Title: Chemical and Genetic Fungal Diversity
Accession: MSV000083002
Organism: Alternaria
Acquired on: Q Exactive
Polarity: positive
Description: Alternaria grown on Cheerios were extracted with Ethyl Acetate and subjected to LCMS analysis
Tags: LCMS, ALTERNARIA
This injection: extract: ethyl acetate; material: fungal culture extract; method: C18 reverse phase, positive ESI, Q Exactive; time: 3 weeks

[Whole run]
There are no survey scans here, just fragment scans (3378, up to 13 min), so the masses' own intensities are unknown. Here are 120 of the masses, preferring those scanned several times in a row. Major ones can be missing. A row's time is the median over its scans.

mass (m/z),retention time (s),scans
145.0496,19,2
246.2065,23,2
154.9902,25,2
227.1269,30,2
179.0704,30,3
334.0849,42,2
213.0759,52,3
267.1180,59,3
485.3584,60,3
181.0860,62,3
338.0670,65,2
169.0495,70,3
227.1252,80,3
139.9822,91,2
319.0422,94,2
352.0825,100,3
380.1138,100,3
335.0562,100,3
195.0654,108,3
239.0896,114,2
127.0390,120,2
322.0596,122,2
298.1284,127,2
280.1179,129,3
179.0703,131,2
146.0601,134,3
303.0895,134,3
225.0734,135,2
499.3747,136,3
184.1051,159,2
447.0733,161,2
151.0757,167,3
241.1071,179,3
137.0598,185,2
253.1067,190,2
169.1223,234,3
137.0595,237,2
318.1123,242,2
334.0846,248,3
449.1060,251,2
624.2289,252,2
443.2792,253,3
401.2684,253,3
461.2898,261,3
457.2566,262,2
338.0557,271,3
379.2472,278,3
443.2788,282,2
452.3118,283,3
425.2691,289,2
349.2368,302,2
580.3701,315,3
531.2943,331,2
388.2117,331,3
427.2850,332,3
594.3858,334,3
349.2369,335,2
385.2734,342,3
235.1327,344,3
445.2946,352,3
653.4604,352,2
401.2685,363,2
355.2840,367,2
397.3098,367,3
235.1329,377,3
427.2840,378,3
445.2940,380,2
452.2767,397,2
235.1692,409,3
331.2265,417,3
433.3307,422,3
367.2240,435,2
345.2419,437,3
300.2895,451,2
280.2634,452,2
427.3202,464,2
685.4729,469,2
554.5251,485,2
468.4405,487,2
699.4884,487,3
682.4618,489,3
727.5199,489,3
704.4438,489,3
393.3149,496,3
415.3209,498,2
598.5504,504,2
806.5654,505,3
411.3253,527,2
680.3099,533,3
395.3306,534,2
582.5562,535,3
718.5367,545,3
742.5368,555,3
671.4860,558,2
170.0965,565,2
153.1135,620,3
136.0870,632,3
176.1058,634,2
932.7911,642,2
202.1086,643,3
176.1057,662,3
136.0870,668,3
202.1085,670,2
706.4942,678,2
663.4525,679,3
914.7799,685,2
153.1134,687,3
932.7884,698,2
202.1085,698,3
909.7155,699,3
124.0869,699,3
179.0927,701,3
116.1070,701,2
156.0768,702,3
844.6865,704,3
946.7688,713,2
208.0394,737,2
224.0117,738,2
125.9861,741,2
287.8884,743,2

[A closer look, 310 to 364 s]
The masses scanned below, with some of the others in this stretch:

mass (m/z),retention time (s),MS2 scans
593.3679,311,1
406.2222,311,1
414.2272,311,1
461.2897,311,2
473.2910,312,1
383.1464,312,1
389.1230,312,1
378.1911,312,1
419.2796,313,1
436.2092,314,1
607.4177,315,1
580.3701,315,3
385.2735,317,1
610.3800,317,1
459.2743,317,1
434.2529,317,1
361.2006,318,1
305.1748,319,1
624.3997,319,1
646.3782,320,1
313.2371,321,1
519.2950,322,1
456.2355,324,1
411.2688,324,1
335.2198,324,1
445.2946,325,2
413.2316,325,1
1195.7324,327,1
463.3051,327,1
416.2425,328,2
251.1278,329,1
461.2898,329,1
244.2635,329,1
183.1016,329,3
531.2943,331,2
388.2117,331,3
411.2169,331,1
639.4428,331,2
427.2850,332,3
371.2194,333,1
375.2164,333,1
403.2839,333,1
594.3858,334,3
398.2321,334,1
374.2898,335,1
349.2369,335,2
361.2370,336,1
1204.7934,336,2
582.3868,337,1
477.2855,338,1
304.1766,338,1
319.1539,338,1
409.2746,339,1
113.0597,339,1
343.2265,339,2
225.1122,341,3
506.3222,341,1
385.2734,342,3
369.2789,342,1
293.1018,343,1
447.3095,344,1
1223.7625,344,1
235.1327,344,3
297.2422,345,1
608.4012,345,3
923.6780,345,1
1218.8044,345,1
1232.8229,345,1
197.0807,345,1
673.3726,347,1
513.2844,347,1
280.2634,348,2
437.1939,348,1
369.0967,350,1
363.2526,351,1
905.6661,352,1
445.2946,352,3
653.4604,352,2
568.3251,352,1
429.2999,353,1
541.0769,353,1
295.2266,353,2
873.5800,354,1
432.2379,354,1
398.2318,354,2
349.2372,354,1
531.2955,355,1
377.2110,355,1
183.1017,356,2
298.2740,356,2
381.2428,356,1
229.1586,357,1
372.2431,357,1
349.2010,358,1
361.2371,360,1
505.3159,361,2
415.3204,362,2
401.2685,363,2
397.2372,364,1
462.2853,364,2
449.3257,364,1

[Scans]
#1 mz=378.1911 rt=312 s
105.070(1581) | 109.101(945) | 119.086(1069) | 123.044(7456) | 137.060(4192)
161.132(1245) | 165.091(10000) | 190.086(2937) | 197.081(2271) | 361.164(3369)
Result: Ion formula C20H28NO6+; adduct and structure open.
Peaks: 361.164 C20H25O6+; 197.081 C10H13O4+; 190.086 C11H12NO2+; 165.091 C10H13O2+; 161.132 C12H17+; 137.060 C8H9O2+; 123.044 C7H7O2+; 119.086 C9H11+; 109.101 C8H13+; 105.070 C8H9+

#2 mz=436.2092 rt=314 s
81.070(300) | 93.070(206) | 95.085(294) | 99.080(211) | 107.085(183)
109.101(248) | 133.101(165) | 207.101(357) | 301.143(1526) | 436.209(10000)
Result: Ion formula C24H31NNaO5+; adduct and structure open. This ion alone may not settle the call.
Peaks: 436.209 C24H31NNaO5+ (precursor); 301.143 C18H21O4+; 207.101 C12H15O3+; 133.101 C10H13+; 109.101 C8H13+; 107.085 C8H11+; 99.080 C6H11O+; 95.085 C7H11+; 93.070 C7H9+; 81.070 C6H9+

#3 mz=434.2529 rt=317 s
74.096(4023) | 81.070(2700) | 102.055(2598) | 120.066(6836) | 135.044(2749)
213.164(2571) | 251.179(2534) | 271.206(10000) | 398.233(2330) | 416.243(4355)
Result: Ion formula C24H36NO6+; adduct and structure open.
Peaks: 416.243 C24H34NO5+; 398.233 C24H32NO4+; 271.206 C19H27O+; 251.179 C19H23+; 213.164 C16H21+; 135.044 C8H7O2+; 120.066 C4H10NO3+; 102.055 C4H8NO2+; 81.070 C6H9+; 74.096 C4H12N+

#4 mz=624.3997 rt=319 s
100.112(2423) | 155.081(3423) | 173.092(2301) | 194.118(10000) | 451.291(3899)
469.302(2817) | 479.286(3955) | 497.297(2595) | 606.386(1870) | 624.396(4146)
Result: Low-mass fragments fit 173.092 C7H13N2O3+, 155.081 C7H11N2O2+, 100.112 C6H14N+.

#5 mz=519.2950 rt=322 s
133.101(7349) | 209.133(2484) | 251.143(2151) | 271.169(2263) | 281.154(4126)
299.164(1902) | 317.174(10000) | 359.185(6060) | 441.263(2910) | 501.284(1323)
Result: Ion formula C29H43O8+; adduct and structure open. Class: Steroids and steroid derivatives.
Peaks: 501.284 C29H41O7+; 441.263 C27H37O5+; 359.185 C21H27O5+; 317.174 C19H25O4+; 299.164 C19H23O3+; 281.154 C19H21O2+; 271.169 C18H23O2+; 251.143 C18H19O+; 209.133 C16H17+; 133.101 C10H13+

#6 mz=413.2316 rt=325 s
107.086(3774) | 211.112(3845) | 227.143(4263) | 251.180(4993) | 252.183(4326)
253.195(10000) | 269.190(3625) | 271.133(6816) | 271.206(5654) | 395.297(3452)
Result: Tentative composition C25H33O5+.
Peaks: 271.206 C19H27O+; 271.133 C17H19O3+; 269.190 C19H25O+; 253.195 C19H25+; 251.180 C19H23+; 227.143 C16H19O+; 211.112 C15H15O+; 107.086 C8H11+

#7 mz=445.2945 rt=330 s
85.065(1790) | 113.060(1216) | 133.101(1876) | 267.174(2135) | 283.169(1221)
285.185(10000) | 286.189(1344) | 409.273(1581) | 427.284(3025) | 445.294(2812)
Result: Ion formula C27H41O5+; adduct and structure open. Class: Steroids and steroid derivatives.
Peaks: 445.294 C27H41O5+ (precursor); 427.284 C27H39O4+; 409.273 C27H37O3+; 285.185 C19H25O2+; 283.169 C19H23O2+; 267.174 C19H23O+; 133.101 C10H13+; 113.060 C6H9O2+; 85.065 C5H9O+

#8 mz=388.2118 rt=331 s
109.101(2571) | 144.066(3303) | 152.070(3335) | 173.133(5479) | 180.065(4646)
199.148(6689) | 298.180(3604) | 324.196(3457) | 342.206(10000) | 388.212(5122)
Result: Ion C22H30NO5+, likely [M+H]+ of C22H29NO5; structure open.
Peaks: 388.212 C22H30NO5+ (precursor); 342.206 C21H28NO3+; 324.196 C21H26NO2+; 298.180 C19H24NO2+; 199.148 C15H19+; 180.065 C9H10NO3+; 173.133 C13H17+; 152.070 C8H10NO2+; 144.066 C6H10NO3+; 109.101 C8H13+

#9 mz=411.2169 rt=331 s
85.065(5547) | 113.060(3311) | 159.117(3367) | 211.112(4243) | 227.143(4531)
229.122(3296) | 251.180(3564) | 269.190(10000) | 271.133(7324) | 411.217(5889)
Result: Tentative composition C25H31O5+.
Peaks: 411.217 C25H31O5+ (precursor); 271.133 C17H19O3+; 269.190 C19H25O+; 251.180 C19H23+; 229.122 C15H17O2+; 227.143 C16H19O+; 211.112 C15H15O+; 159.117 C12H15+; 113.060 C6H9O2+; 85.065 C5H9O+

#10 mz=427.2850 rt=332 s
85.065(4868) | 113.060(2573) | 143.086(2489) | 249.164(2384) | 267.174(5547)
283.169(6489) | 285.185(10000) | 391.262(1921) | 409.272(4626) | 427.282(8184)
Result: Ion formula C27H39O4+; adduct and structure open.
Structure candidates for C27H38O4 [M+H]+, most likely first: CC1CCC2(OC1)OC1CC3C4CC(=O)C5=CC(=O)CCC5(C)C4CCC3(C)C1C2C: 10%; CC1CCC2(OC1)OC1CC3C4=C(C(=O)CC3(C)C1C2C)C1(C)CCC(=O)CC1CC4 (in silico): 3%; other: 87%
Peaks: 427.282 C27H39O4+ (precursor); 391.262 C27H35O2+; 285.185 C19H25O2+; 283.169 C19H23O2+; 267.174 C19H23O+; 249.164 C19H21+; 143.086 C11H11+; 113.060 C6H9O2+; 85.065 C5H9O+

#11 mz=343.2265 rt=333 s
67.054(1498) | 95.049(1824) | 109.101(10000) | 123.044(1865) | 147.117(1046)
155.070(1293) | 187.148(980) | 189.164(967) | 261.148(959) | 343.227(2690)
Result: Ion formula C22H31O3+; adduct and structure open. Class: Prenol lipids.
Peaks: 343.227 C22H31O3+ (precursor); 261.148 C16H21O3+; 189.164 C14H21+; 187.148 C14H19+; 155.070 C8H11O3+; 147.117 C11H15+; 123.044 C7H7O2+; 109.101 C8H13+; 95.049 C6H7O+; 67.054 C5H7+

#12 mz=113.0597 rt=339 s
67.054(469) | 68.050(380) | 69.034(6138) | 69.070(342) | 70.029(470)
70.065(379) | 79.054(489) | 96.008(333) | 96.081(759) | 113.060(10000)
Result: Ion formula C6H9O2+; adduct and structure open. Possibly formed in the source.
Peaks: 113.060 C6H9O2+ (precursor); 69.070 C5H9+; 69.034 C4H5O+; 67.054 C5H7+

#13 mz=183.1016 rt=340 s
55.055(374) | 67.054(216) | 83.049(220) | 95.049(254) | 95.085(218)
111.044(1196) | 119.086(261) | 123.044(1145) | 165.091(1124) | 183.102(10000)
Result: Ion formula C10H15O3+; adduct and structure open.
Peaks: 183.102 C10H15O3+ (precursor); 165.091 C10H13O2+; 123.044 C7H7O2+; 119.086 C9H11+; 111.044 C6H7O2+; 95.085 C7H11+; 95.049 C6H7O+; 83.049 C5H7O+; 67.054 C5H7+; 55.055 C4H7+

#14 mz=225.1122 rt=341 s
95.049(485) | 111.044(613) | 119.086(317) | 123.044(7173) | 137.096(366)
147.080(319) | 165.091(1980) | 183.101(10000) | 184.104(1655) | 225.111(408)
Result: Ion C12H17O4+, likely [M+H]+ of C12H16O4; structure open.
Peaks: 225.111 C12H17O4+ (precursor); 183.101 C10H15O3+; 165.091 C10H13O2+; 123.044 C7H7O2+; 111.044 C6H7O2+; 95.049 C6H7O+

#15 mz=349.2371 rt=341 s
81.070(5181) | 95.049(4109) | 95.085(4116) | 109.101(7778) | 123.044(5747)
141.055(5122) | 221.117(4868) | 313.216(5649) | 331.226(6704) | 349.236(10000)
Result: Ion C21H33O4+, likely [M+H]+ of C21H32O4; structure open. Class: Prenol lipids.
Peaks: 349.236 C21H33O4+ (precursor); 331.226 C21H31O3+; 313.216 C21H29O2+; 221.117 C13H17O3+; 141.055 C7H9O3+; 123.044 C7H7O2+; 109.101 C8H13+; 95.085 C7H11+; 95.049 C6H7O+; 81.070 C6H9+

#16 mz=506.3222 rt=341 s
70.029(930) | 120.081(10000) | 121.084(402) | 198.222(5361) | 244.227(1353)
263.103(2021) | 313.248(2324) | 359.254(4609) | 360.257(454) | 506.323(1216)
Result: Ion C27H44N3O6+, likely [M+H]+ of C27H43N3O6; structure open. Class: Carboxylic acids and derivatives.
Peaks: 506.323 C27H44N3O6+ (precursor); 359.254 C18H35N2O5+; 313.248 C17H33N2O3+; 263.103 C13H15N2O4+; 244.227 C14H30NO2+; 198.222 C13H28N+; 120.081 C8H10N+; 70.029 C3H4NO+

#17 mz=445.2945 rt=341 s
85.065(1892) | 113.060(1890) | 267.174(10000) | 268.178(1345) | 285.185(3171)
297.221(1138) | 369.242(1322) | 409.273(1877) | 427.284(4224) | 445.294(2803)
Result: Ion formula C27H41O5+; adduct and structure open.
Peaks: 445.294 C27H41O5+ (precursor); 427.284 C27H39O4+; 409.273 C27H37O3+; 369.242 C24H33O3+; 297.221 C21H29O+; 285.185 C19H25O2+; 267.174 C19H23O+; 113.060 C6H9O2+; 85.065 C5H9O+

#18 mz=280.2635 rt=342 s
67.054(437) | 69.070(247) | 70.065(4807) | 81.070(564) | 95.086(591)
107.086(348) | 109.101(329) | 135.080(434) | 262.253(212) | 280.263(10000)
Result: Ion formula C18H34NO+; adduct and structure open.
Peaks: 280.263 C18H34NO+ (precursor); 262.253 C18H32N+; 135.080 C9H11O+; 109.101 C8H13+; 107.086 C8H11+; 95.086 C7H11+; 81.070 C6H9+; 70.065 C4H8N+; 69.070 C5H9+; 67.054 C5H7+

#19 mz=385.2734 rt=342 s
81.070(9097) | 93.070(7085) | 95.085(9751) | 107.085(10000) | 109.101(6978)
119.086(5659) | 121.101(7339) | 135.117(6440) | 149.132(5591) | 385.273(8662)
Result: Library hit: terpestacin; C25H38O4; [M+H-H2O]+; CC1=CCC2(C)C(=O)C(O)=C(C(C)CO)C2CC=C(C)C(O)CCC(C)=CCC1. Belongs to Organic oxygen compounds > Organooxygen compounds.
Peaks: 385.273 C25H37O3+ (precursor); 149.132 C11H17+; 135.117 C10H15+; 121.101 C9H13+; 119.086 C9H11+; 109.101 C8H13+; 107.085 C8H11+; 95.085 C7H11+; 93.070 C7H9+; 81.070 C6H9+

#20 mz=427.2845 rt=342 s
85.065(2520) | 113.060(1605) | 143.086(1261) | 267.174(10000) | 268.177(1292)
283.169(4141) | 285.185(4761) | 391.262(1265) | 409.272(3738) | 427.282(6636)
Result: Ion formula C27H39O4+; adduct and structure open.
Peaks: 427.282 C27H39O4+ (precursor); 409.272 C27H37O3+; 391.262 C27H35O2+; 285.185 C19H25O2+; 283.169 C19H23O2+; 267.174 C19H23O+; 143.086 C11H11+; 113.060 C6H9O2+; 85.065 C5H9O+

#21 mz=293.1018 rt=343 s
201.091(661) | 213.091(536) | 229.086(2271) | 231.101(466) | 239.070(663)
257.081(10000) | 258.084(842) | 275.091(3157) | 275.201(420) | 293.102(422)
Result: Level 3: C15H16O6 | [M+H]+ | Altenuene or isomer | COc1cc(O)c2c(c1)C1=CC(O)C(O)CC1(C)OC2=O. Belongs to Organoheterocyclic compounds > Benzopyrans.
Peaks: 293.102 C15H17O6+ (precursor); 275.091 C15H15O5+; 257.081 C15H13O4+; 239.070 C15H11O3+; 231.101 C14H15O3+; 229.086 C14H13O3+; 213.091 C14H13O2+; 201.091 C13H13O2+

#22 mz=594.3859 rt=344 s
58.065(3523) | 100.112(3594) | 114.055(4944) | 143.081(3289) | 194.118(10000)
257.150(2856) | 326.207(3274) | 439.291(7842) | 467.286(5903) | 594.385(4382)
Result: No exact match. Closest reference: cyclo[N(Me)Ala-bAla-D-OLeu-Pro-Ile-N(Me)Ile], CCC(C)C1NC(=O)C2CCCN2C(=O)C(CC(C)C)OC(=O)CCNC(=O)C(C)N(C)C(=O)C(C(C)CC)N(C)C1=O ([M+H]+ 608.4018), shifted by -14.0157 (-CH2). Ion C30H52N5O7+, neutral C30H51N5O7. Treat the relationship as a lead only.
Peaks: 594.385 C30H52N5O7+ (precursor); 467.286 C23H39N4O6+; 439.291 C22H39N4O5+; 326.207 C16H28N3O4+; 257.150 C12H21N2O4+; 194.118 C11H16NO2+; 143.081 C6H11N2O2+; 114.055 C5H8NO2+; 100.112 C6H14N+; 58.065 C3H8N+

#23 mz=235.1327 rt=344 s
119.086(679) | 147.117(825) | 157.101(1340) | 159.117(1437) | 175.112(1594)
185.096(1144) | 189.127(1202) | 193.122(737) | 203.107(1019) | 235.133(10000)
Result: Ion formula C14H19O3+; adduct and structure open. Class: Pyrans.
Peaks: 235.133 C14H19O3+ (precursor); 203.107 C13H15O2+; 193.122 C12H17O2+; 189.127 C13H17O+; 185.096 C13H13O+; 175.112 C12H15O+; 159.117 C12H15+; 157.101 C12H13+; 147.117 C11H15+; 119.086 C9H11+

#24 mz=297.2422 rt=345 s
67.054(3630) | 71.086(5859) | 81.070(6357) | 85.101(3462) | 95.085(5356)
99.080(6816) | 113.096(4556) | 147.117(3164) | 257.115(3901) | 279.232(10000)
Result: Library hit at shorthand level: FA 18:1;O2 | C18H34O4 | [M+H-H2O]+. Class: fatty acid.
Peaks: 279.232 C18H31O2+; 147.117 C11H15+; 113.096 C7H13O+; 99.080 C6H11O+; 95.085 C7H11+; 85.101 C6H13+; 81.070 C6H9+; 71.086 C5H11+; 67.054 C5H7+

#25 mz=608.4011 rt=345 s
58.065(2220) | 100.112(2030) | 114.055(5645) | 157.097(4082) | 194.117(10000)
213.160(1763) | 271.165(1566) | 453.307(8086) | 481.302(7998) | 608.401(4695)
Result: Ion formula C31H54N5O7+; adduct and structure open. Class: Peptidomimetics.
Peaks: 608.401 C31H54N5O7+ (precursor); 481.302 C24H41N4O6+; 453.307 C23H41N4O5+; 271.165 C13H23N2O4+; 213.160 C11H21N2O2+; 194.117 C11H16NO2+; 157.097 C7H13N2O2+; 114.055 C5H8NO2+; 100.112 C6H14N+; 58.065 C3H8N+

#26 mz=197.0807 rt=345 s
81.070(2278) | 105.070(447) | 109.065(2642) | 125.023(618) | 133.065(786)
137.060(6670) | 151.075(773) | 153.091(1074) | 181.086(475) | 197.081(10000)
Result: Ion formula C10H13O4+; adduct and structure open.
Peaks: 197.081 C10H13O4+ (precursor); 153.091 C9H13O2+; 151.075 C9H11O2+; 137.060 C8H9O2+; 133.065 C9H9O+; 125.023 C6H5O3+; 109.065 C7H9O+; 105.070 C8H9+; 81.070 C6H9+

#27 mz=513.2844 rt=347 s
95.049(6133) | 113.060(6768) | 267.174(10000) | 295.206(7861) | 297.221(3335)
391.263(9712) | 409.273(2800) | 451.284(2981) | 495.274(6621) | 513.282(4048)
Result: Ion formula C30H41O7+; adduct and structure open.
Peaks: 513.282 C30H41O7+ (precursor); 495.274 C30H39O6+; 451.284 C29H39O4+; 409.273 C27H37O3+; 391.263 C27H35O2+; 297.221 C21H29O+; 295.206 C21H27O+; 267.174 C19H23O+; 113.060 C6H9O2+; 95.049 C6H7O+

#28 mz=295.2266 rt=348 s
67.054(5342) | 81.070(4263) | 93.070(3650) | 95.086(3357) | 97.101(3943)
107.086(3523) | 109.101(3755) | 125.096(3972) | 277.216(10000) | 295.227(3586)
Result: Ion formula C18H31O3+; adduct and structure open.
Peaks: 295.227 C18H31O3+ (precursor); 277.216 C18H29O2+; 125.096 C8H13O+; 109.101 C8H13+; 107.086 C8H11+; 97.101 C7H13+; 95.086 C7H11+; 93.070 C7H9+; 81.070 C6H9+; 67.054 C5H7+

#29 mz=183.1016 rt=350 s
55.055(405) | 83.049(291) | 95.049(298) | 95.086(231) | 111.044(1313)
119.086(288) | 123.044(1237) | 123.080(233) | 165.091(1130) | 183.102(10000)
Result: Ion formula C10H15O3+; adduct and structure open.
Peaks: 183.102 C10H15O3+ (precursor); 165.091 C10H13O2+; 123.080 C8H11O+; 123.044 C7H7O2+; 119.086 C9H11+; 111.044 C6H7O2+; 95.086 C7H11+; 95.049 C6H7O+; 83.049 C5H7O+; 55.055 C4H7+

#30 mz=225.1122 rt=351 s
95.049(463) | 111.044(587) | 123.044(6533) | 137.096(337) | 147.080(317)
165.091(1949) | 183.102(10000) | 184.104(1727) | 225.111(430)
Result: Ion C12H17O4+, likely [M+H]+ of C12H16O4; structure open.
Peaks: 225.111 C12H17O4+ (precursor); 183.102 C10H15O3+; 165.091 C10H13O2+; 123.044 C7H7O2+; 111.044 C6H7O2+; 95.049 C6H7O+

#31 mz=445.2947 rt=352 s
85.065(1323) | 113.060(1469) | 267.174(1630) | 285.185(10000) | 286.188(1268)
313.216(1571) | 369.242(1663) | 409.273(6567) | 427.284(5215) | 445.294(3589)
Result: Ion formula C27H41O5+; adduct and structure open. Class: Steroids and steroid derivatives.
Peaks: 445.294 C27H41O5+ (precursor); 427.284 C27H39O4+; 409.273 C27H37O3+; 369.242 C24H33O3+; 313.216 C21H29O2+; 285.185 C19H25O2+; 267.174 C19H23O+; 113.060 C6H9O2+; 85.065 C5H9O+

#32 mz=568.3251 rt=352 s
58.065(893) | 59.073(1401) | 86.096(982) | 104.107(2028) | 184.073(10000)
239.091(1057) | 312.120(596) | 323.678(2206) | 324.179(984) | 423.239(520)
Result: A weak lead: PC 18:1;O2, C26H50NO10P, [M+H]+.
Peaks: 423.239 C23H35O7+; 312.120 C11H23NO7P+; 239.091 C12H15O5+; 184.073 C5H15NO4P+; 104.107 C5H14NO+; 86.096 C5H12N+; 58.065 C3H8N+

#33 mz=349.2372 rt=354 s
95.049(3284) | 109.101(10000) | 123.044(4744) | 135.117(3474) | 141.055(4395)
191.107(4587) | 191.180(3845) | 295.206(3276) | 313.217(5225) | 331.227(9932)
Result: Ion formula C21H33O4+; adduct and structure open. Class: Prenol lipids.
Peaks: 331.227 C21H31O3+; 313.217 C21H29O2+; 295.206 C21H27O+; 191.180 C14H23+; 191.107 C12H15O2+; 141.055 C7H9O3+; 135.117 C10H15+; 123.044 C7H7O2+; 109.101 C8H13+; 95.049 C6H7O+

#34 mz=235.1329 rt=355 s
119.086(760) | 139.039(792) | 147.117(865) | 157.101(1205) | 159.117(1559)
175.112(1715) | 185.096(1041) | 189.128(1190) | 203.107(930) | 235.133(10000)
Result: Ion formula C14H19O3+; adduct and structure open. Class: Pyrans.
Peaks: 235.133 C14H19O3+ (precursor); 203.107 C13H15O2+; 189.128 C13H17O+; 185.096 C13H13O+; 175.112 C12H15O+; 159.117 C12H15+; 157.101 C12H13+; 147.117 C11H15+; 139.039 C7H7O3+; 119.086 C9H11+

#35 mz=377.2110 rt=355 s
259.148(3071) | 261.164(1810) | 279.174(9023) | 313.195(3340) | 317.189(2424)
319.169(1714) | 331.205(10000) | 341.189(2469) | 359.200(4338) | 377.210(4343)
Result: Ion formula C25H29O3+; adduct and structure open.
Peaks: 377.210 C25H29O3+ (precursor); 359.200 C25H27O2+; 341.189 C25H25O+; 331.205 C24H27O+; 319.169 C22H23O2+; 313.195 C24H25+; 279.174 C20H23O+; 261.164 C20H21+; 259.148 C20H19+

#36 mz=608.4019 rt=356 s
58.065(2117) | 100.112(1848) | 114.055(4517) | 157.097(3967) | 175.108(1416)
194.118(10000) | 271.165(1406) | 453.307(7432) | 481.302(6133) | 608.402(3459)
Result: Ion formula C31H54N5O7+; adduct and structure open. Class: Peptidomimetics.
Peaks: 608.402 C31H54N5O7+ (precursor); 481.302 C24H41N4O6+; 453.307 C23H41N4O5+; 271.165 C13H23N2O4+; 194.118 C11H16NO2+; 175.108 C7H15N2O3+; 157.097 C7H13N2O2+; 114.055 C5H8NO2+; 100.112 C6H14N+; 58.065 C3H8N+

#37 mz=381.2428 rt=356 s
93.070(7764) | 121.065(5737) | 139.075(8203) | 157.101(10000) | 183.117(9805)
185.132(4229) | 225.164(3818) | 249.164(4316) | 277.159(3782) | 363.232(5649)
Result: Ion formula C25H33O3+; adduct and structure open.
Peaks: 363.232 C25H31O2+; 277.159 C20H21O+; 249.164 C19H21+; 225.164 C17H21+; 185.132 C14H17+; 183.117 C14H15+; 157.101 C12H13+; 139.075 C8H11O2+; 121.065 C8H9O+; 93.070 C7H9+

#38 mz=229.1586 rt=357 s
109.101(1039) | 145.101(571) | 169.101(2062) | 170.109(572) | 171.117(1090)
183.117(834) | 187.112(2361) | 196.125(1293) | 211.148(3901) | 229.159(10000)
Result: Ion formula C16H21O+; adduct and structure open.
Peaks: 229.159 C16H21O+ (precursor); 211.148 C16H19+; 196.125 C15H16+•; 187.112 C13H15O+; 183.117 C14H15+; 171.117 C13H15+; 170.109 C13H14+•; 169.101 C13H13+; 145.101 C11H13+; 109.101 C8H13+

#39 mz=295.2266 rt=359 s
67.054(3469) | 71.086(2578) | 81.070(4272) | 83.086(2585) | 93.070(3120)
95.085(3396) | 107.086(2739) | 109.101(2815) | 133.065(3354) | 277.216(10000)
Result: Ion formula C18H31O3+; adduct and structure open.
Peaks: 277.216 C18H29O2+; 133.065 C9H9O+; 109.101 C8H13+; 107.086 C8H11+; 95.085 C7H11+; 93.070 C7H9+; 83.086 C6H11+; 81.070 C6H9+; 71.086 C5H11+; 67.054 C5H7+

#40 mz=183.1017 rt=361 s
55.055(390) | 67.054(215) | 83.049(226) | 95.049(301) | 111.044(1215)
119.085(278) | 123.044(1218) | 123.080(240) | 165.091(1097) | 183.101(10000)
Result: Ion formula C10H15O3+; adduct and structure open.
Peaks: 183.101 C10H15O3+ (precursor); 165.091 C10H13O2+; 123.080 C8H11O+; 123.044 C7H7O2+; 119.085 C9H11+; 111.044 C6H7O2+; 95.049 C6H7O+; 83.049 C5H7O+; 67.054 C5H7+; 55.055 C4H7+

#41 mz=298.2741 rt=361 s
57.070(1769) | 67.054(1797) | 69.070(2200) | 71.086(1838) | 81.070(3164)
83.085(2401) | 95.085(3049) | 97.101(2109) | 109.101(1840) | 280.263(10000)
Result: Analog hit: SPB 17:1;O2 | [M+H]+ | delta +12.0000 | +C. That gives C18H35NO2 ([M+H]+). The scaffold is a hypothesis.
Peaks: 280.263 C18H34NO+; 109.101 C8H13+; 97.101 C7H13+; 95.085 C7H11+; 83.085 C6H11+; 81.070 C6H9+; 71.086 C5H11+; 69.070 C5H9+; 67.054 C5H7+; 57.070 C4H9+

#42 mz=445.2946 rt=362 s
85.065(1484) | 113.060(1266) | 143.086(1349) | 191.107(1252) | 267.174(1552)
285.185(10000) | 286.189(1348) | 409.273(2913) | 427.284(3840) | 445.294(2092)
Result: Ion formula C27H41O5+; adduct and structure open. Class: Steroids and steroid derivatives.
Peaks: 445.294 C27H41O5+ (precursor); 427.284 C27H39O4+; 409.273 C27H37O3+; 285.185 C19H25O2+; 267.174 C19H23O+; 191.107 C12H15O2+; 143.086 C11H11+; 113.060 C6H9O2+; 85.065 C5H9O+

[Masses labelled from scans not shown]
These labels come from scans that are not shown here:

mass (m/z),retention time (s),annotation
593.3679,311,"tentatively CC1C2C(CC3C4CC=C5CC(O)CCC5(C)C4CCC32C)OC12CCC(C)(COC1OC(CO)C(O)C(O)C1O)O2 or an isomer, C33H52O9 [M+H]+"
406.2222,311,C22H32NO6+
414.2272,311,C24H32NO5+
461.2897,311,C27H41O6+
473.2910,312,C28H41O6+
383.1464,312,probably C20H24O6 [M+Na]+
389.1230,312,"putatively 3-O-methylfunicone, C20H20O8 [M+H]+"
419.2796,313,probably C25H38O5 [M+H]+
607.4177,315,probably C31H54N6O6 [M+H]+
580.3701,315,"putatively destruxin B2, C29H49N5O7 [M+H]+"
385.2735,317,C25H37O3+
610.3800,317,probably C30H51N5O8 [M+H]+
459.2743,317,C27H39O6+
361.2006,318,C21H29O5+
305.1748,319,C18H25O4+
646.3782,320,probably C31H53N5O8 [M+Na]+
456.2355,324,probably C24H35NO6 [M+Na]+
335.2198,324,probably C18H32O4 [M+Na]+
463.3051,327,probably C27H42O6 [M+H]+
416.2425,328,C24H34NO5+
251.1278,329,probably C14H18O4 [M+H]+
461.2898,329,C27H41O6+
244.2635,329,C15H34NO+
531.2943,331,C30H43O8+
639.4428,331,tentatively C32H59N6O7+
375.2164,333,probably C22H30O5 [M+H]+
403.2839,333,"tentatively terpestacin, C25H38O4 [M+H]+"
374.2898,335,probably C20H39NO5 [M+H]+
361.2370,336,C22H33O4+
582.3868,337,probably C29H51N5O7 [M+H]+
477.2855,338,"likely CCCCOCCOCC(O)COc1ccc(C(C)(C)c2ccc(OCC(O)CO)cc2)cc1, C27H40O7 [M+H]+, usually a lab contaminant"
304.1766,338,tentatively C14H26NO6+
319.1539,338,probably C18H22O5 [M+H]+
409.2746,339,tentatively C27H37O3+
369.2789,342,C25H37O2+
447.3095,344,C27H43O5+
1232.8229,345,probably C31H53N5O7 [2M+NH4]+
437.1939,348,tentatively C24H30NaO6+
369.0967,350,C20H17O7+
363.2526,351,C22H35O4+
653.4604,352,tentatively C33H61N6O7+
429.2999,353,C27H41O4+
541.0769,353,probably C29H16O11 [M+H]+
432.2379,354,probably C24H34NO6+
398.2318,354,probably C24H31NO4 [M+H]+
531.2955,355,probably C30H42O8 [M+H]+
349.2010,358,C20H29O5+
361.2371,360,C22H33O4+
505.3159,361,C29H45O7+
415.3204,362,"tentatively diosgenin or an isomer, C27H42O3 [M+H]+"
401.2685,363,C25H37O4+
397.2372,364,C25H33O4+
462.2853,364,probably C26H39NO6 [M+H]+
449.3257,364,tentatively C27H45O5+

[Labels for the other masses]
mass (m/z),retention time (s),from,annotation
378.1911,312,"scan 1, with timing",probably [M+NH4]+ of the molecule that gives 383.1464 (C20H24O6)
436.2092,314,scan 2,probably C24H31NNaO5+
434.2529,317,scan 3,C24H36NO6+
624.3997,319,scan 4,unknown
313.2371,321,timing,probably [M+H]+ of the molecule that gives 335.2198 (C18H32O4)
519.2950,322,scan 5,C29H43O8+
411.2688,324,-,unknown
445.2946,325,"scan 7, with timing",probably [M+H-H2O]+ of the molecule that gives 463.3051 (C27H42O6)
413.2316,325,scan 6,tentatively C25H33O5+
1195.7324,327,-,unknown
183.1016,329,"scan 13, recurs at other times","C10H15O3+ (perhaps background, or a peak's tail)"
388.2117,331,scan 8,probably C22H29NO5 [M+H]+
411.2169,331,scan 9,tentatively C25H31O5+
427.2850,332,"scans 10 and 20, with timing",probably [M+H-2H2O]+ of the molecule that gives 463.3051 (C27H42O6)
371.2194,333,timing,probably [M+Na]+ of the molecule that gives 349.2369 (C21H32O4)
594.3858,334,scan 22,probably C30H51N5O7 [M+H]+
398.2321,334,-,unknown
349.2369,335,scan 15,probably C21H32O4 [M+H]+
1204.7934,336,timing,probably [2M+NH4]+ of the molecule that gives 594.3858 (C30H51N5O7)
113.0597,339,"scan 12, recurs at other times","C6H9O2+ (perhaps background, or a peak's tail)"
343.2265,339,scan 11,C22H31O3+
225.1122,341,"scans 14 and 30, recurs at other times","probably C12H16O4 [M+H]+ (perhaps background, or a peak's tail)"
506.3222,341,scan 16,probably C27H43N3O6 [M+H]+
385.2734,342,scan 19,"putatively terpestacin, C25H38O4 [M+H-H2O]+"
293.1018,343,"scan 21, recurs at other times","tentatively Altenuene or an isomer, C15H16O6 [M+H]+ (perhaps background, or a peak's tail)"
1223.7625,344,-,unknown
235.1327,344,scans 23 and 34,C14H19O3+
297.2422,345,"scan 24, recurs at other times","putatively FA 18:1;O2, C18H34O4 [M+H-H2O]+ (perhaps background, or a peak's tail)"
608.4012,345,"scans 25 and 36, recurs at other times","C31H54N5O7+ (perhaps background, or a peak's tail)"
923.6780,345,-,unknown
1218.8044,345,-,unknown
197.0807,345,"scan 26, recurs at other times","C10H13O4+ (perhaps background, or a peak's tail)"
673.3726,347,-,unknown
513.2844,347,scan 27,C30H41O7+
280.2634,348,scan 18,C18H34NO+
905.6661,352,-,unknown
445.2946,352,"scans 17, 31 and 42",C27H41O5+
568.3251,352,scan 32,"tentatively PC 18:1;O2, C26H50NO10P [M+H]+"
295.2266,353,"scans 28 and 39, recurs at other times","C18H31O3+ (perhaps background, or a peak's tail)"
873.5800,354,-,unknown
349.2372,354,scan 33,C21H33O4+
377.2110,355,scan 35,C25H29O3+
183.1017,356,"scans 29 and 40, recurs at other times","C10H15O3+ (perhaps background, or a peak's tail)"
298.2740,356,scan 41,probably C18H35NO2 [M+H]+
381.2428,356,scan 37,C25H33O3+
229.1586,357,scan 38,C16H21O+
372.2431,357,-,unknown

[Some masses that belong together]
- At 312 s, 2 masses probably come from one molecule, C20H24O6: 383.1464 [M+Na]+ and 378.1911 [M+NH4]+.
- At 324 s, 2 masses probably come from one molecule, C18H32O4: 335.2198 [M+Na]+ and 313.2371 [M+H]+.
- At 327 s, 3 masses probably come from one molecule, C27H42O6: 463.3051 [M+H]+, 445.2946 [M+H-H2O]+ and 427.2850 [M+H-2H2O]+.
- At 334 s, 2 masses probably come from one molecule, C30H51N5O7: 594.3858 [M+H]+ and 1204.7934 [2M+NH4]+.
- At 335 s, 2 masses probably come from one molecule, C21H32O4: 349.2369 [M+H]+ and 371.2194 [M+Na]+.